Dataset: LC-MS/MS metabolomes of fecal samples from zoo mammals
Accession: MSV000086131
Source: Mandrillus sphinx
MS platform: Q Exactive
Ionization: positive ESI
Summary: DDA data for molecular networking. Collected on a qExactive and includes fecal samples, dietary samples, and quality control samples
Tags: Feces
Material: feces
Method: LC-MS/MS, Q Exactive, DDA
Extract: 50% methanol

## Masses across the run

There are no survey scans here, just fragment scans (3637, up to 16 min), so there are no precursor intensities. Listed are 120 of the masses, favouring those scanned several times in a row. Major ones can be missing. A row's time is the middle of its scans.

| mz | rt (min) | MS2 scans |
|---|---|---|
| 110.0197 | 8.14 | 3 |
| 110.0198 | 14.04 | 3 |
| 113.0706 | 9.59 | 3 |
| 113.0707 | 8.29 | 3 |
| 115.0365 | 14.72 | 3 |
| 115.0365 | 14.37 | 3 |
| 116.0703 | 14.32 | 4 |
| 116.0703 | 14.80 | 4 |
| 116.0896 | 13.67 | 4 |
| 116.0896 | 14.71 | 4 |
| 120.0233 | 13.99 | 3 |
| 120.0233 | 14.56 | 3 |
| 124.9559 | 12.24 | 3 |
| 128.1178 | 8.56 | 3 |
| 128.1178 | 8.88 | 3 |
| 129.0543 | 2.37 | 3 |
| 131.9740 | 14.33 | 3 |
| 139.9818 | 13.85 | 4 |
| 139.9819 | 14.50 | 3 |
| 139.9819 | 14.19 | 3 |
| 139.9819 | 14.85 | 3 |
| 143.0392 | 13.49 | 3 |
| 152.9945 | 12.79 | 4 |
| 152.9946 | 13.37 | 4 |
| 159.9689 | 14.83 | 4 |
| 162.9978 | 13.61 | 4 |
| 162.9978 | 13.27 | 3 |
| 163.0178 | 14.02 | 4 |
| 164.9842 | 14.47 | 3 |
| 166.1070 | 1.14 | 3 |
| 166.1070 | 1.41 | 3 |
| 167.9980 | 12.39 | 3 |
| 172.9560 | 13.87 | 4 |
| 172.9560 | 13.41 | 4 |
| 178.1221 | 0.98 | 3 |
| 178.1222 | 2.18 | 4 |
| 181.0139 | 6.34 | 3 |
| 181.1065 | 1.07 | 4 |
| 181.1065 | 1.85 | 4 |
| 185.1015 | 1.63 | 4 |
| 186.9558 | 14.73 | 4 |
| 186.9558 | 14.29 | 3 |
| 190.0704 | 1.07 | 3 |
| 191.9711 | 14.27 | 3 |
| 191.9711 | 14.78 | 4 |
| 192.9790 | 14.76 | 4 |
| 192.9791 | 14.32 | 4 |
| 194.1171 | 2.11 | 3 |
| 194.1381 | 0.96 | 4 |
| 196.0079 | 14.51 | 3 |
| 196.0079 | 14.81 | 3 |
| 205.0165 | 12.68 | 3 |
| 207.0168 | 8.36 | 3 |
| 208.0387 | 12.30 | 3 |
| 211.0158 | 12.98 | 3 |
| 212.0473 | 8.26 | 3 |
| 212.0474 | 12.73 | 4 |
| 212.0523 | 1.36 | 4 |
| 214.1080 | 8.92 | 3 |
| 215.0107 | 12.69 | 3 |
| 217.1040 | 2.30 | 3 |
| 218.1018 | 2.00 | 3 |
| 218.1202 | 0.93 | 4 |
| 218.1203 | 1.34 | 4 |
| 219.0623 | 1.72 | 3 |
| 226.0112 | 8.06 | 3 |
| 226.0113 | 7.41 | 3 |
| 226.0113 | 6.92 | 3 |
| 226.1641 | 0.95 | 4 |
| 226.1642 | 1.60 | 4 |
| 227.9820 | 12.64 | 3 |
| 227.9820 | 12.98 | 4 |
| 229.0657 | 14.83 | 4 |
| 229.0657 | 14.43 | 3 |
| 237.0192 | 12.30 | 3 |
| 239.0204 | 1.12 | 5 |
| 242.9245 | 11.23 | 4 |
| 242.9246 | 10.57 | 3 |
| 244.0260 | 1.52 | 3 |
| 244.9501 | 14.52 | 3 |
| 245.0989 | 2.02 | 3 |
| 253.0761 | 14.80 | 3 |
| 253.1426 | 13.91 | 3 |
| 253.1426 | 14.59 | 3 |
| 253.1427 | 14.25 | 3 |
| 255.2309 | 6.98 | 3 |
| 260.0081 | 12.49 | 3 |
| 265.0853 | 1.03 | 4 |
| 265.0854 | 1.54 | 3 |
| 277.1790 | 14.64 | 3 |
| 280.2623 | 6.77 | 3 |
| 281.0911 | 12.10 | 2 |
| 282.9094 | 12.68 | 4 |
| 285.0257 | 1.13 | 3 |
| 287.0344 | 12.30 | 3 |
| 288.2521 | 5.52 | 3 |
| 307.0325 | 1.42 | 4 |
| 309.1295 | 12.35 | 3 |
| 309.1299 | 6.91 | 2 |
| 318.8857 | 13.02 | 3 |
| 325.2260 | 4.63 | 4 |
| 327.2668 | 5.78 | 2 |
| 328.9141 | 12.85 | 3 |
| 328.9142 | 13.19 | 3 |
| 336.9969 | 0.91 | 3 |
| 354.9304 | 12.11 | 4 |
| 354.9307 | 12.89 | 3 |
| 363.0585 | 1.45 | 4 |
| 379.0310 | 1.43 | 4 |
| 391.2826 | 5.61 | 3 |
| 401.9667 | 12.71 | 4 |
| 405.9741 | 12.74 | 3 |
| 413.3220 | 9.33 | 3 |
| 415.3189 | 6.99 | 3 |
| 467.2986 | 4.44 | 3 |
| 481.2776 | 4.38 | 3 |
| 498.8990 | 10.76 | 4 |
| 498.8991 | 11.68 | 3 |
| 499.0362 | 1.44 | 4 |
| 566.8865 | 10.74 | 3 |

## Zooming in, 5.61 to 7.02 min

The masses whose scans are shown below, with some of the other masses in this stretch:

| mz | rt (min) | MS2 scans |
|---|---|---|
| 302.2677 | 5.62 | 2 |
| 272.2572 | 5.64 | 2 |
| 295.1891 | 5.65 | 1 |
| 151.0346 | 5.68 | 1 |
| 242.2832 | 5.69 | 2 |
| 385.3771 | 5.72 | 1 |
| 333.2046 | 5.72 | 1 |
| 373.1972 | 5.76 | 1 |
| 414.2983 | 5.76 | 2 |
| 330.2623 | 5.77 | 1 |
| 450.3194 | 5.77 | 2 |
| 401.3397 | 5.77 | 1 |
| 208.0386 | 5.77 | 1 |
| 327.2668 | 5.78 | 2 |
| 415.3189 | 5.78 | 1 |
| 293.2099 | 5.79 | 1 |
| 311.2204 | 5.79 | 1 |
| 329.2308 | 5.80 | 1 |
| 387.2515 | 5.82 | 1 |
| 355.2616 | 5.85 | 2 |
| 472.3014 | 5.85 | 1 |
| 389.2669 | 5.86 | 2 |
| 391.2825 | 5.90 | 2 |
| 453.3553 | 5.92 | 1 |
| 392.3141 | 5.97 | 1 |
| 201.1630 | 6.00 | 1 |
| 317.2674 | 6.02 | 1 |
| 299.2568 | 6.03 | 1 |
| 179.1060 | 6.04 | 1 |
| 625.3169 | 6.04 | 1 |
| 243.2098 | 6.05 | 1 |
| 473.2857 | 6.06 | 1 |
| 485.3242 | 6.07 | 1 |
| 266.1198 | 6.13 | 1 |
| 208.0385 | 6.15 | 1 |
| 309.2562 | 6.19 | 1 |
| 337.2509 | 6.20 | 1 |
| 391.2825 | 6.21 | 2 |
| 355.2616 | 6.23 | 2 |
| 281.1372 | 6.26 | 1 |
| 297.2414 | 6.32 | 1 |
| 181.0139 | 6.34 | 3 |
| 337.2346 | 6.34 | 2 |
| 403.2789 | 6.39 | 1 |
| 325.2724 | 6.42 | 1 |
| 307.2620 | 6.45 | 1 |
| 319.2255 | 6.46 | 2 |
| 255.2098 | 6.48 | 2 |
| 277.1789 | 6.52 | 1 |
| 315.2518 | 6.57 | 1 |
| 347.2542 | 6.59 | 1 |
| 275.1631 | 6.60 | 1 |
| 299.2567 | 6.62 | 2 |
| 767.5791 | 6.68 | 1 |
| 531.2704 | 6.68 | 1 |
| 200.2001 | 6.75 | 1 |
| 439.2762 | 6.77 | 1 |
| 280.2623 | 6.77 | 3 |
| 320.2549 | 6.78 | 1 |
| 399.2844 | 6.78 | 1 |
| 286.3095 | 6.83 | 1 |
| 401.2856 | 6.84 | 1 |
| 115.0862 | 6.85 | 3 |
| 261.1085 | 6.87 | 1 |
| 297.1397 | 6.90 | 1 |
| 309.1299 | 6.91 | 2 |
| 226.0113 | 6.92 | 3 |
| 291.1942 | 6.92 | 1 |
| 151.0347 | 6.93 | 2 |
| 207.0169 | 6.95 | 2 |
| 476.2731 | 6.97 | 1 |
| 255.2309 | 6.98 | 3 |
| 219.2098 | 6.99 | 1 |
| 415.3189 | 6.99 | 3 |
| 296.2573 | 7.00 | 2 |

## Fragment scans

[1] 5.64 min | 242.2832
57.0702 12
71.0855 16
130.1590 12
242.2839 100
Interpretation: The ion is C16H36N+. Estimated probability 1.00. Class: Organonitrogen compounds.
Peak formulas, by exact mass: 242.2839: precursor | 130.1590: C8H20N+ | 71.0855: C5H11+ | 57.0702: C4H9+

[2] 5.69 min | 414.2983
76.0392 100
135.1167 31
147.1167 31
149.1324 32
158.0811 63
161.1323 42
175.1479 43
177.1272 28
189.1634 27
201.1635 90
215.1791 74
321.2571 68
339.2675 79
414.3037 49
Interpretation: The ion is C26H40NO3+. Estimated probability 1.00.
Peak formulas, by exact mass: 414.3037: precursor | 339.2675: C24H35O+ (C2H5NO2 lost) | 321.2571: C24H33+ (C2H7NO3 lost) | 215.1791: C16H23+ | 201.1635: C15H21+ | 189.1634: C14H21+ | 177.1272: C12H17O+ | 175.1479: C13H19+ | 161.1323: C12H17+ | 158.0811: C7H12NO3+ | 149.1324: C11H17+ | 147.1167: C11H15+ | 135.1167: C10H15+ | 76.0392: C2H6NO2+

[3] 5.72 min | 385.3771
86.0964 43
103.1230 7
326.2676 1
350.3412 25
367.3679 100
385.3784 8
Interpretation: Ion C23H49N2O2+, likely [M+H]+ of C23H48N2O2; structure open. Estimated probability 0.99.
Structure candidates for C23H48N2O2 [M+H]+, most likely first: 0.06 CCCCCCC(O)CCCCCCCCCCC(=O)NCCCCCN (in silico) | 0.03 CCCCCCCCC(O)CCCCCCCCC(=O)NCCCCCN (in silico) | 0.03 CCCCCCCCCCCC(O)CCCCCC(=O)NCCCCCN (in silico) | 0.03 CCCCCCCCCC(O)CCCCCCCC(=O)NCCCCCN (in silico) | 0.85 not listed
Peak formulas, by exact mass: 385.3784: precursor | 367.3679: C23H47N2O+ (H2O lost) | 350.3412: C23H44NO+ (H2O + NH3 lost) | 103.1230: C5H15N2+ | 86.0964: C5H12N+

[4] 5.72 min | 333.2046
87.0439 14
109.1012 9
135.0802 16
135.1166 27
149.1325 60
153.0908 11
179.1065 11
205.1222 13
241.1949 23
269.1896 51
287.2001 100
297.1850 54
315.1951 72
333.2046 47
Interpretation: Ion C20H29O4+, likely [M+H]+ of C20H28O4; structure open. Estimated probability 0.91.
Structure candidates for C20H28O4 [M+H]+, most likely first: 0.21 pinusolidic acid, C=C1CCC2C(C)(C(=O)O)CCCC2(C)C1CCC1=CCOC1=O | 0.07 CC1CCC2C3(C)CCCC2(OC3=O)C1(C)CCC1=CC(=O)OC1 | 0.72 not listed
Peak formulas, by exact mass: 333.2046: precursor | 315.1951: C20H27O3+ (H2O lost) | 297.1850: C20H25O2+ (2 H2O lost) | 287.2001: C19H27O2+ (CH2O2 lost) | 269.1896: C19H25O+ (CH2O2 + H2O lost) | 241.1949: C18H25+ (C2H4O4 lost) | 205.1222: C13H17O2+ | 179.1065: C11H15O2+ | 153.0908: C9H13O2+ | 149.1325: C11H17+ | 135.1166: C10H15+ | 135.0802: C9H11O+ | 109.1012: C8H13+ | 87.0439: C4H7O2+

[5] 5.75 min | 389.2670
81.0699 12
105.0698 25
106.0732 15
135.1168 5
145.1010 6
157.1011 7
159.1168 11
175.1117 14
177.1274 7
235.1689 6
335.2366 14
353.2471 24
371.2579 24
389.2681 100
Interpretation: The ion is C24H37O4+. Estimated probability 1.00. Class: Steroids and steroid derivatives.
Structure candidates, most likely first: 0.43 3beta-Hydroxy-7-oxochol-5-en-24-oic Acid, CC(CCC(=O)O)C1CCC2C3C(=O)C=C4CC(O)CCC4(C)C3CCC12C as [M+H]+ | 0.09 CC(CCC(=O)O)C1CCC2C3C(=O)C(O)C4CC(O)CCC4(C)C3CCC12C as [M+H-H2O]+ | 0.07 3,6-Diketocholanic acid, CC(CCC(=O)O)C1CCC2C3CC(=O)C4CC(=O)CCC4(C)C3CCC12C as [M+H]+ | 0.06 3beta-Hydroxy-11-oxo-5beta-chol-8-en-24-oic Acid, CC(CCC(=O)O)C1CCC2C3=C(C(=O)CC21C)C1(C)CCC(O)CC1CC3 as [M+H]+ | 0.35 not listed
Peak formulas, by exact mass: 389.2681: precursor | 371.2579: C24H35O3+ (H2O lost) | 353.2471: C24H33O2+ (2 H2O lost) | 335.2366: C24H31O+ (3 H2O lost) | 235.1689: C15H23O2+ | 177.1274: C12H17O+ | 175.1117: C12H15O+ | 159.1168: C12H15+ | 157.1011: C12H13+ | 145.1010: C11H13+ | 135.1168: C10H15+ | 105.0698: C8H9+ | 81.0699: C6H9+

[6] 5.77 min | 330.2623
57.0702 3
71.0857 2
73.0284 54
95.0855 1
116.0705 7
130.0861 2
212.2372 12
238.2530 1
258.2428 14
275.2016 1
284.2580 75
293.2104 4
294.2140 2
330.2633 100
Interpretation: The ion is C18H36NO4+. Estimated probability 0.96.
Peak formulas, by exact mass: 330.2633: precursor | 284.2580: C17H34NO2+ (CH2O2 lost) | 258.2428: C15H32NO2+ (C3H4O2 lost) | 212.2372: C14H30N+ | 116.0705: C5H10NO2+ | 73.0284: C3H5O2+ | 57.0702: C4H9+

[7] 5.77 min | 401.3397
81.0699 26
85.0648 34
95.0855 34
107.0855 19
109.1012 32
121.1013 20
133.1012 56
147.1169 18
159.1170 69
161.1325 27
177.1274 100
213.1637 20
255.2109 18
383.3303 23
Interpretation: The ion is C27H45O2+. Estimated probability 1.00.
Structure candidates for C27H44O2 [M+H]+, most likely first: 0.21 27alpha-Hydroxy-8-dehydrocholesterol, CC(CO)CCCC(C)C1CCC2C3=C(CCC21C)C1(C)CCC(O)CC1=CC3 | 0.04 cholesta-5,7-dien-3beta,25-diol, CC(CCCC(C)(C)O)C1CCC2C3=CC=C4CC(O)CCC4(C)C3CCC21C | 0.04 CC(C)CCC(=O)C(C)C1CCC2C3CC=C4CCCC(O)C4(C)C3CCC12C | 0.03 CC(C)CC=CC(CO)C1CCC2C3CC=C4CC(O)CCC4(C)C3CCC12C | 0.68 not listed
Peak formulas, by exact mass: 383.3303: C27H43O+ (H2O lost) | 255.2109: C19H27+ | 213.1637: C16H21+ | 177.1274: C12H17O+ | 161.1325: C12H17+ | 159.1170: C12H15+ | 147.1169: C11H15+ | 133.1012: C10H13+ | 121.1013: C9H13+ | 109.1012: C8H13+ | 107.0855: C8H11+ | 95.0855: C7H11+ | 85.0648: C5H9O+ | 81.0699: C6H9+

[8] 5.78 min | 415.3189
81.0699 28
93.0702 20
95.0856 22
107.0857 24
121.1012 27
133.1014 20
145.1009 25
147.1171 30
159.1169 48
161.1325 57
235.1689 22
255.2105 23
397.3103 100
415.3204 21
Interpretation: The ion is C27H43O3+. Estimated probability 1.00.
Peak formulas, by exact mass: 415.3204: precursor | 397.3103: C27H41O2+ (H2O lost) | 255.2105: C19H27+ | 235.1689: C15H23O2+ | 161.1325: C12H17+ | 159.1169: C12H15+ | 147.1171: C11H15+ | 145.1009: C11H13+ | 133.1014: C10H13+ | 121.1012: C9H13+ | 107.0857: C8H11+ | 95.0856: C7H11+ | 93.0702: C7H9+ | 81.0699: C6H9+

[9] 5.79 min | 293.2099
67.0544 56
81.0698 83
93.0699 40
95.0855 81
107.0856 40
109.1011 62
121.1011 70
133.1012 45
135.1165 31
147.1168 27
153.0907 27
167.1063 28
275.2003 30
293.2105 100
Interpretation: The ion is C18H29O3+. Estimated probability 1.00.
Peak formulas, by exact mass: 293.2105: precursor | 275.2003: C18H27O2+ (H2O lost) | 167.1063: C10H15O2+ | 153.0907: C9H13O2+ | 147.1168: C11H15+ | 135.1165: C10H15+ | 133.1012: C10H13+ | 121.1011: C9H13+ | 109.1011: C8H13+ | 107.0856: C8H11+ | 95.0855: C7H11+ | 93.0699: C7H9+ | 81.0698: C6H9+ | 67.0544: C5H7+

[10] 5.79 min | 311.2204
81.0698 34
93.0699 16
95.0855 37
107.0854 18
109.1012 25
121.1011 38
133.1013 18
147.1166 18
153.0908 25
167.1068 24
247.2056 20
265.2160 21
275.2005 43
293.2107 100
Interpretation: The ion is C18H31O4+. Estimated probability 1.00.
Peak formulas, by exact mass: 293.2107: C18H29O3+ (H2O lost) | 275.2005: C18H27O2+ (2 H2O lost) | 265.2160: C17H29O2+ (CH2O2 lost) | 247.2056: C17H27O+ (CH2O2 + H2O lost) | 167.1068: C10H15O2+ | 153.0908: C9H13O2+ | 147.1166: C11H15+ | 133.1013: C10H13+ | 121.1011: C9H13+ | 109.1012: C8H13+ | 107.0854: C8H11+ | 95.0855: C7H11+ | 93.0699: C7H9+ | 81.0698: C6H9+

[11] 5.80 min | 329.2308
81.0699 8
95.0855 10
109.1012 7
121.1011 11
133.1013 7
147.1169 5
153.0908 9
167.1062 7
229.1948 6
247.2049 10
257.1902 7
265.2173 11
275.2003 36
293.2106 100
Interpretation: The ion is C18H33O5+. Estimated probability 1.00.
Peak formulas, by exact mass: 293.2106: C18H29O3+ (2 H2O lost) | 275.2003: C18H27O2+ (3 H2O lost) | 257.1902: C18H25O+ | 247.2049: C17H27O+ | 229.1948: C17H25+ | 167.1062: C10H15O2+ | 153.0908: C9H13O2+ | 147.1169: C11H15+ | 133.1013: C10H13+ | 121.1011: C9H13+ | 109.1012: C8H13+ | 95.0855: C7H11+ | 81.0699: C6H9+

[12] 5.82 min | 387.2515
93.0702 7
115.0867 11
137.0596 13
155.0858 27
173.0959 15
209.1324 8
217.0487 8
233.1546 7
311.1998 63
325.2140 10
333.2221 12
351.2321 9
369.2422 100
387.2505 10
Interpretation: The ion is C24H35O4+. Estimated probability 1.00. Class: Steroids and steroid derivatives.
Peak formulas, by exact mass: 387.2505: precursor | 369.2422: C24H33O3+ (H2O lost) | 351.2321: C24H31O2+ (2 H2O lost) | 333.2221: C24H29O+ (3 H2O lost) | 311.1998: C21H27O2+ (C3H8O2 lost) | 217.0487: C12H9O4+ | 209.1324: C16H17+ | 173.0959: C12H13O+ | 155.0858: C12H11+ | 137.0596: C8H9O2+ | 93.0702: C7H9+

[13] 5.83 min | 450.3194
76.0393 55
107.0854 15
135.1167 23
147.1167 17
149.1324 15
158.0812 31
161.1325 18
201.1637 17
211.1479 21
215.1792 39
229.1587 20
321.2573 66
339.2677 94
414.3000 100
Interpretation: [M+H]+ of C26H43NO5: Glycoursodeoxycholic acid, CC(CCC(=O)NCC(=O)O)C1CCC2C3C(O)CC4CC(O)CCC4(C)C3CCC12C, or an isomer much like it. Estimated probability 0.97.
Structure candidates for C26H43NO5 [M+H]+, most likely first: 0.30 Glycoursodeoxycholic acid, CC(CCC(=O)NCC(=O)O)C1CCC2C3C(O)CC4CC(O)CCC4(C)C3CCC12C | 0.10 glycodeoxycholic acid, CC(CCC(=O)NCC(=O)O)C1CCC2C3CCC4CC(O)CCC4(C)C3CC(O)C12C | 0.05 Glycohyodeoxycholic acid, CC(CCC(=O)NCC(=O)O)C1CCC2C3CC(O)C4CC(O)CCC4(C)C3CCC12C | 0.55 not listed
Peak formulas, by exact mass: 414.3000: C26H40NO3+ (2 H2O lost) | 339.2677: C24H35O+ | 321.2573: C24H33+ | 229.1587: C16H21O+ | 215.1792: C16H23+ | 211.1479: C16H19+ | 201.1637: C15H21+ | 161.1325: C12H17+ | 158.0812: C7H12NO3+ | 149.1324: C11H17+ | 147.1167: C11H15+ | 135.1167: C10H15+ | 107.0854: C8H11+ | 76.0393: C2H6NO2+

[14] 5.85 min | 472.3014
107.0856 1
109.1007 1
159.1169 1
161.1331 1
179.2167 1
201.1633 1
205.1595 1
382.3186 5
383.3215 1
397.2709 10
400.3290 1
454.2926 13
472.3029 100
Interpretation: Comes out with scan 13, and together they fit one molecule, C26H43NO5, as [M+H]+ there and [M+Na]+ here. [M+Na]+ of C26H43NO5: Glycoursodeoxycholic acid, CC(CCC(=O)NCC(=O)O)C1CCC2C3C(O)CC4CC(O)CCC4(C)C3CCC12C, or an isomer much like it. Estimated probability 0.95. Class: Steroids and steroid derivatives.
Peak formulas, by exact mass: 472.3029: precursor | 454.2926: C26H41NNaO4+ (H2O lost) | 397.2709: C24H38NaO3+ (C2H5NO2 lost) | 205.1595: C14H21O+ | 201.1633: C15H21+ | 161.1331: C12H17+ | 159.1169: C12H15+ | 109.1007: C8H13+ | 107.0856: C8H11+

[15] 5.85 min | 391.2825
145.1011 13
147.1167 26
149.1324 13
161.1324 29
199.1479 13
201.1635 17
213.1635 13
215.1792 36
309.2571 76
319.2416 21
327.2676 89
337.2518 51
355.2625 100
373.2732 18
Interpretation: [M+H]+ of 12-Ketolithocholic acid (C24H38O4); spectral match. CC(CCC(=O)O)C1CCC2C3CCC4CC(O)CCC4(C)C3CC(=O)C12C.
Peak formulas, by exact mass: 373.2732: C24H37O3+ (H2O lost) | 355.2625: C24H35O2+ (2 H2O lost) | 337.2518: C24H33O+ (3 H2O lost) | 327.2676: C23H35O+ (CH2O2 + H2O lost) | 319.2416: C24H31+ | 309.2571: C23H33+ | 215.1792: C16H23+ | 213.1635: C16H21+ | 201.1635: C15H21+ | 199.1479: C15H19+ | 161.1324: C12H17+ | 149.1324: C11H17+ | 147.1167: C11H15+ | 145.1011: C11H13+

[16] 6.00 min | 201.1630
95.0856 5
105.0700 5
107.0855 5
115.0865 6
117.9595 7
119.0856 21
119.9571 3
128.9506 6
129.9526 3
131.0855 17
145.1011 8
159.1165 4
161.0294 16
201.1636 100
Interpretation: The ion is C15H21+. Estimated probability 0.98.
Peak formulas, by exact mass: 201.1636: precursor | 159.1165: C12H15+ (C3H6 lost) | 145.1011: C11H13+ (C4H8 lost) | 131.0855: C10H11+ (C5H10 lost) | 119.0856: C9H11+ (C6H10 lost) | 107.0855: C8H11+ (C7H10 lost) | 105.0700: C8H9+ (C7H12 lost) | 95.0856: C7H11+

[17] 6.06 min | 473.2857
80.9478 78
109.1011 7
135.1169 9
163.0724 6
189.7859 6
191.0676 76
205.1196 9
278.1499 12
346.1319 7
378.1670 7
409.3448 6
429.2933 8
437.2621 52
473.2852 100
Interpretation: Tentative composition C26H42NaO6+. Another ion of the same compound would help confirm this.

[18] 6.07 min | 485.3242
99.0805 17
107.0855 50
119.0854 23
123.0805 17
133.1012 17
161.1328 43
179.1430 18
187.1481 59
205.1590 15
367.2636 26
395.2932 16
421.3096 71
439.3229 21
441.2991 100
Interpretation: The ion is C30H45O5+. Estimated probability 1.00.
Peak formulas, by exact mass: 441.2991: C28H41O4+ (C2H4O lost) | 421.3096: C29H41O2+ (CH2O2 + H2O lost) | 395.2932: C27H39O2+ (C3H6O3 lost) | 367.2636: C25H35O2+ | 205.1590: C14H21O+ | 187.1481: C14H19+ | 179.1430: C12H19O+ | 161.1328: C12H17+ | 133.1012: C10H13+ | 123.0805: C8H11O+ | 119.0854: C9H11+ | 107.0855: C8H11+ | 99.0805: C6H11O+

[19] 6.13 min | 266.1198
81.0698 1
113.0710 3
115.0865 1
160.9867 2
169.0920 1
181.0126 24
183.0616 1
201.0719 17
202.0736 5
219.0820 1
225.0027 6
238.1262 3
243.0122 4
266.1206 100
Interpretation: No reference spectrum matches. No confident formula. Mass differences fit CO to 238.1262.

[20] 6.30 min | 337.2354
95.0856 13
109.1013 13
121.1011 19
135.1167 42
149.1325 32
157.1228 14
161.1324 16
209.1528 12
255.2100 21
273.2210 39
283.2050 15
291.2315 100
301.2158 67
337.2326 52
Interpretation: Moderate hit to Dihydroagathic acid, C=C1CCC2C(C)(C(=O)O)CCCC2(C)C1CCC(C)CC(=O)O; C20H32O4 as [M+H]+. The formula is firmer than the structure.
Peak formulas, by exact mass: 301.2158: C20H29O2+ (2 H2O lost) | 291.2315: C19H31O2+ (CH2O2 lost) | 273.2210: C19H29O+ (CH2O2 + H2O lost) | 255.2100: C19H27+ | 209.1528: C13H21O2+ | 161.1324: C12H17+ | 157.1228: C9H17O2+ | 149.1325: C11H17+ | 135.1167: C10H15+ | 121.1011: C9H13+ | 109.1013: C8H13+ | 95.0856: C7H11+

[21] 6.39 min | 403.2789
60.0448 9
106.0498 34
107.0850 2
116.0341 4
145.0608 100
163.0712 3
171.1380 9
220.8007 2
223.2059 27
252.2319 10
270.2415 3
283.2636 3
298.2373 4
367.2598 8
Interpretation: Ion C20H39N2O6+, likely [M+H]+ of C20H38N2O6; structure open. Estimated probability 0.97.
Structure candidates for C20H38N2O6 [M+H]+, most likely first: 0.12 CC(C)CCCCCCCCCC(O)CC(=O)NCC(=O)NC(CO)C(=O)O (in silico) | 0.06 CCCCCCCCCCCCC(O)CC(=O)NCC(=O)NC(CO)C(=O)O (in silico) | 0.82 not listed
Peak formulas, by exact mass: 367.2598: C20H35N2O4+ (2 H2O lost) | 252.2319: C16H30NO+ | 223.2059: C15H27O+ | 171.1380: C10H19O2+ | 145.0608: C5H9N2O3+ | 116.0341: C4H6NO3+ | 106.0498: C3H8NO3+ | 60.0448: C2H6NO+

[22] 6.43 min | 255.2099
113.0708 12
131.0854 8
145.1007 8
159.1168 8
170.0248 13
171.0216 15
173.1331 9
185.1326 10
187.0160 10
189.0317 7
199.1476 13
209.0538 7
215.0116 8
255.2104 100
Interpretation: Tentative composition C19H27+. This scan alone may not settle the call. Estimated probability 0.84.
Peak formulas, by exact mass: 255.2104: precursor | 199.1476: C15H19+ (C4H8 lost) | 185.1326: C14H17+ (C5H10 lost) | 173.1331: C13H17+ (C6H10 lost) | 159.1168: C12H15+ (C7H12 lost) | 145.1007: C11H13+ | 131.0854: C10H11+

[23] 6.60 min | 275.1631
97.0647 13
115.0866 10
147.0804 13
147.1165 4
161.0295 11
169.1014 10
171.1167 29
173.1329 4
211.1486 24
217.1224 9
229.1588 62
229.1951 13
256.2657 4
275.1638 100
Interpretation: The ion is C17H23O3+. Estimated probability 1.00.
Peak formulas, by exact mass: 275.1638: precursor | 229.1588: C16H21O+ (CH2O2 lost) | 217.1224: C14H17O2+ (C3H6O lost) | 211.1486: C16H19+ (CH2O2 + H2O lost) | 173.1329: C13H17+ | 171.1167: C13H15+ | 169.1014: C13H13+ | 147.1165: C11H15+ | 147.0804: C10H11O+ | 97.0647: C6H9O+

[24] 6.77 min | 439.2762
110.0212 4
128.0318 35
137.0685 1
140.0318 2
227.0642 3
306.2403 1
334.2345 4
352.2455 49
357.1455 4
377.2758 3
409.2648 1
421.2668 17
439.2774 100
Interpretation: Ion C21H40N2NaO6+, likely [M+Na]+ of C21H40N2O6; structure open. Estimated probability 0.99.
Structure candidates for C21H40N2O6 [M+Na]+, most likely first: 0.07 CCCCCCCCCCCCCC(O)CC(=O)NCC(=O)NC(CO)C(=O)O (in silico) | 0.05 CC(C)CCCCCCCCCCC(O)CC(=O)NCC(=O)NC(CO)C(=O)O (in silico) | 0.88 not listed
Peak formulas, by exact mass: 439.2774: precursor | 421.2668: C21H38N2NaO5+ (H2O lost) | 352.2455: C18H35NNaO4+ (C3H5NO2 lost) | 334.2345: C18H33NNaO3+ | 227.0642: C7H12N2NaO5+ | 140.0318: C4H7NNaO3+ | 128.0318: C3H7NNaO3+ | 110.0212: C3H5NNaO2+

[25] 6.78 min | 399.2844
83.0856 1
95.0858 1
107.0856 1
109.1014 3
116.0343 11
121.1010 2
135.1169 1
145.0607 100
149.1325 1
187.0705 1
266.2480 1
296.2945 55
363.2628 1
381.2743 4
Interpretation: The ion is C21H39N2O5+. Estimated probability 0.92.
Peak formulas, by exact mass: 296.2945: C19H38NO+ | 145.0607: C5H9N2O3+ | 116.0343: C4H6NO3+

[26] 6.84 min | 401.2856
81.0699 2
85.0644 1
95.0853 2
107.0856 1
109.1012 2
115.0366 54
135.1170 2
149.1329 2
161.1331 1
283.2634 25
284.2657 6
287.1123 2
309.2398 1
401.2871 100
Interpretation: Tentative composition C20H42NaO6+. Estimated probability 0.56.
Peak formulas, by exact mass: 401.2871: precursor | 283.2634: C18H35O2+ | 115.0366: C3H8NaO3+

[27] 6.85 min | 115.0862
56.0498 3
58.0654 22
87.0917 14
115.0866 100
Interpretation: Ion C5H11N2O+, likely [M+H]+ of C5H10N2O; structure open. Estimated probability 0.90.
Structure candidates for C5H10N2O [M+H]+, most likely first: 0.34 1,3-Dimethyl-2-imidazolidinone, CN1CCN(C)C1=O | 0.07 1-methylpiperazin-2-one, CN1CCNCC1=O | 0.59 not listed
Peak formulas, by exact mass: 115.0866: precursor | 87.0917: C4H11N2+ (CO lost) | 58.0654: C3H8N+ (C2H3NO lost) | 56.0498: C3H6N+ (C2H5NO lost)

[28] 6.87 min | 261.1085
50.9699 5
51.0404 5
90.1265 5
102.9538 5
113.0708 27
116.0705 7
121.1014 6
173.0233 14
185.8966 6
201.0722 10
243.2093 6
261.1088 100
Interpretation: Tentative composition C13H18NaO4+. Another ion of the same compound would help confirm this.

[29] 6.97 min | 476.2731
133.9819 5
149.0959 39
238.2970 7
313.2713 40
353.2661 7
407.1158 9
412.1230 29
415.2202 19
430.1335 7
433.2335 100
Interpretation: Probably LPE 16:0, C21H44NO7P, as [M+Na]+. Estimated probability 0.71.
Peak formulas, by exact mass: 433.2335: C19H39NaO7P+ (C2H5N lost) | 353.2661: C19H38NaO4+ | 149.0959: C10H13O+

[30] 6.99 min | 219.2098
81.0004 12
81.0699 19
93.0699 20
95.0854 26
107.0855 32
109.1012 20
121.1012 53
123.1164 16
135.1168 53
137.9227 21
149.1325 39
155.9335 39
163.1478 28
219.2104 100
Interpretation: The ion is C16H27+. Estimated probability 0.99.
Peak formulas, by exact mass: 219.2104: precursor | 163.1478: C12H19+ (C4H8 lost) | 149.1325: C11H17+ (C5H10 lost) | 135.1168: C10H15+ (C6H12 lost) | 123.1164: C9H15+ (C7H12 lost) | 121.1012: C9H13+ (C7H14 lost) | 109.1012: C8H13+ | 107.0855: C8H11+ | 95.0854: C7H11+ | 93.0699: C7H9+ | 81.0699: C6H9+

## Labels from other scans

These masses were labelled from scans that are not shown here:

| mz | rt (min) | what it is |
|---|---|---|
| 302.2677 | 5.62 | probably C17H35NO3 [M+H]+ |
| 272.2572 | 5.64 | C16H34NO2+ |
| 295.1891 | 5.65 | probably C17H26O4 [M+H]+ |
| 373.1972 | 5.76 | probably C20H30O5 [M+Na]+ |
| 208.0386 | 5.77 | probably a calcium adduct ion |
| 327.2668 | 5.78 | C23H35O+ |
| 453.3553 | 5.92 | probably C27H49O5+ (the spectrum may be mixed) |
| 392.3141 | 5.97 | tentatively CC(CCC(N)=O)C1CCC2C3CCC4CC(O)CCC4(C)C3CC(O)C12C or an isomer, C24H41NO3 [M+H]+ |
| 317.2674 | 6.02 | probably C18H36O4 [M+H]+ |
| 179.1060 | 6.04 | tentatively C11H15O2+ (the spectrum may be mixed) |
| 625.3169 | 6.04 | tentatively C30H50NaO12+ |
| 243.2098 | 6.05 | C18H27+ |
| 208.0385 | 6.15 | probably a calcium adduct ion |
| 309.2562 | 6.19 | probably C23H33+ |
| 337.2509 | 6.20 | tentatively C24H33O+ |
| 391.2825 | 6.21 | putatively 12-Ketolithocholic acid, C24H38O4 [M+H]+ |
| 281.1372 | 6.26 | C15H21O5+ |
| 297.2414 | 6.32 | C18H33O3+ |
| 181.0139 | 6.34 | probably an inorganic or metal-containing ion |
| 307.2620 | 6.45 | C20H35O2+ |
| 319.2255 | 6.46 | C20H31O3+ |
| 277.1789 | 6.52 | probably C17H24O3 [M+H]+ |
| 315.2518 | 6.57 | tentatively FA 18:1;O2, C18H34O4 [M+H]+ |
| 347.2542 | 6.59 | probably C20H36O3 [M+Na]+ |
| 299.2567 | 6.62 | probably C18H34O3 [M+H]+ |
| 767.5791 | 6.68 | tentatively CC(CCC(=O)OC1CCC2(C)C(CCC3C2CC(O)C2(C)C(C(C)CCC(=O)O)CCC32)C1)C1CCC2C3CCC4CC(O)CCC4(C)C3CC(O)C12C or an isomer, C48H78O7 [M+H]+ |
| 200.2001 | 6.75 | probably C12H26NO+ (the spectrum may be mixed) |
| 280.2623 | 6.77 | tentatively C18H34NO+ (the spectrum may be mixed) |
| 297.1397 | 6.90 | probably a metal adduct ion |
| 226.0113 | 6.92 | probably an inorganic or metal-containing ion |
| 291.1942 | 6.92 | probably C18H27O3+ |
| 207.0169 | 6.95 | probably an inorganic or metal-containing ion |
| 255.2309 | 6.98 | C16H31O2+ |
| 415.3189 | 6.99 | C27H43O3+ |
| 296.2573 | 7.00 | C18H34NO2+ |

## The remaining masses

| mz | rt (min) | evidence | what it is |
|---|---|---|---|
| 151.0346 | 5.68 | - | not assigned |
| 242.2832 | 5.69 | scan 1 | C16H36N+ |
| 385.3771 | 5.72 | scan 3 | probably C23H48N2O2 [M+H]+ |
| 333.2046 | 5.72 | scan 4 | probably C20H28O4 [M+H]+ |
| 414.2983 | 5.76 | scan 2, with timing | probably [M+H-2H2O]+ of the molecule that gives 450.3194 (Glycoursodeoxycholic acid or an isomer) |
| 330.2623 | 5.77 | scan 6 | C18H36NO4+ |
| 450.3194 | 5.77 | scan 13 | Glycoursodeoxycholic acid or an isomer, C26H43NO5 [M+H]+ |
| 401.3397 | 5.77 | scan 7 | C27H45O2+ |
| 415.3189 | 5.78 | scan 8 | C27H43O3+ |
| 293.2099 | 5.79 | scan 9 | C18H29O3+ |
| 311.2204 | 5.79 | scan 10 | C18H31O4+ |
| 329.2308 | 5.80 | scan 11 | C18H33O5+ |
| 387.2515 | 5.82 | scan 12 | C24H35O4+ |
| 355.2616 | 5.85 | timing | probably [M+H-2H2O]+ of the molecule that gives 391.2825 (putatively 12-Ketolithocholic acid) |
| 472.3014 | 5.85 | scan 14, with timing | probably [M+Na]+ of the molecule that gives 450.3194 (Glycoursodeoxycholic acid or an isomer) |
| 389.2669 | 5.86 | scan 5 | C24H37O4+ |
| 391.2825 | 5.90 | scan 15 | putatively 12-Ketolithocholic acid, C24H38O4 [M+H]+ |
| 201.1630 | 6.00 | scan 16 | C15H21+ |
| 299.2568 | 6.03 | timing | probably [M+H-H2O]+ of the molecule that gives 317.2674 (C18H36O4) |
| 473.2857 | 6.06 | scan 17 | tentatively C26H42NaO6+ |
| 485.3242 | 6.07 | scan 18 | C30H45O5+ |
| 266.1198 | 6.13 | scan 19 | not assigned |
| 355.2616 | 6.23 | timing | probably [M+H-2H2O]+ of the molecule that gives 391.2825 (putatively 12-Ketolithocholic acid) |
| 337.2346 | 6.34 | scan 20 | tentatively Dihydroagathic acid or an isomer, C20H32O4 [M+H]+ |
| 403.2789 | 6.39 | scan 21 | probably C20H38N2O6 [M+H]+ |
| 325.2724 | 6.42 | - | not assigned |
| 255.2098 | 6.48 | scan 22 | tentatively C19H27+ |
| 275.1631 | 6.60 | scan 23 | C17H23O3+ |
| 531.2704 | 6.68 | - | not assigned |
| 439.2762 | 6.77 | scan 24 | probably C21H40N2O6 [M+Na]+ |
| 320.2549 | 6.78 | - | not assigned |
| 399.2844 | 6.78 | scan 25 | C21H39N2O5+ |
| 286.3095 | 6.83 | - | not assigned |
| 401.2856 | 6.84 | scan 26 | tentatively C20H42NaO6+ |
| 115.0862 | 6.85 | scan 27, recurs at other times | probably C5H10N2O [M+H]+ (perhaps background, or a peak's tail) |
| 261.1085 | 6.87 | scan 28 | tentatively C13H18NaO4+ |
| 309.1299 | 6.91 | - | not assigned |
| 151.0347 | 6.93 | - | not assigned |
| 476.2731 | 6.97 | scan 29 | likely LPE 16:0, C21H44NO7P [M+Na]+ |
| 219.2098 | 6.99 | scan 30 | C16H27+ |

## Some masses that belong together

- At 5.77 min, 3 masses probably come from one molecule, Glycoursodeoxycholic acid or an isomer (C26H43NO5): 450.3194 [M+H]+, 472.3014 [M+Na]+ and 414.2983 [M+H-2H2O]+.
- At 5.90 min, 2 masses probably come from one molecule, putatively 12-Ketolithocholic acid (C24H38O4): 391.2825 [M+H]+ and 355.2616 [M+H-2H2O]+.
- At 6.02 min, 2 masses probably come from one molecule, C18H36O4: 317.2674 [M+H]+ and 299.2568 [M+H-H2O]+.
- At 6.21 min, 2 masses probably come from one molecule, putatively 12-Ketolithocholic acid (C24H38O4): 391.2825 [M+H]+ and 355.2616 [M+H-2H2O]+.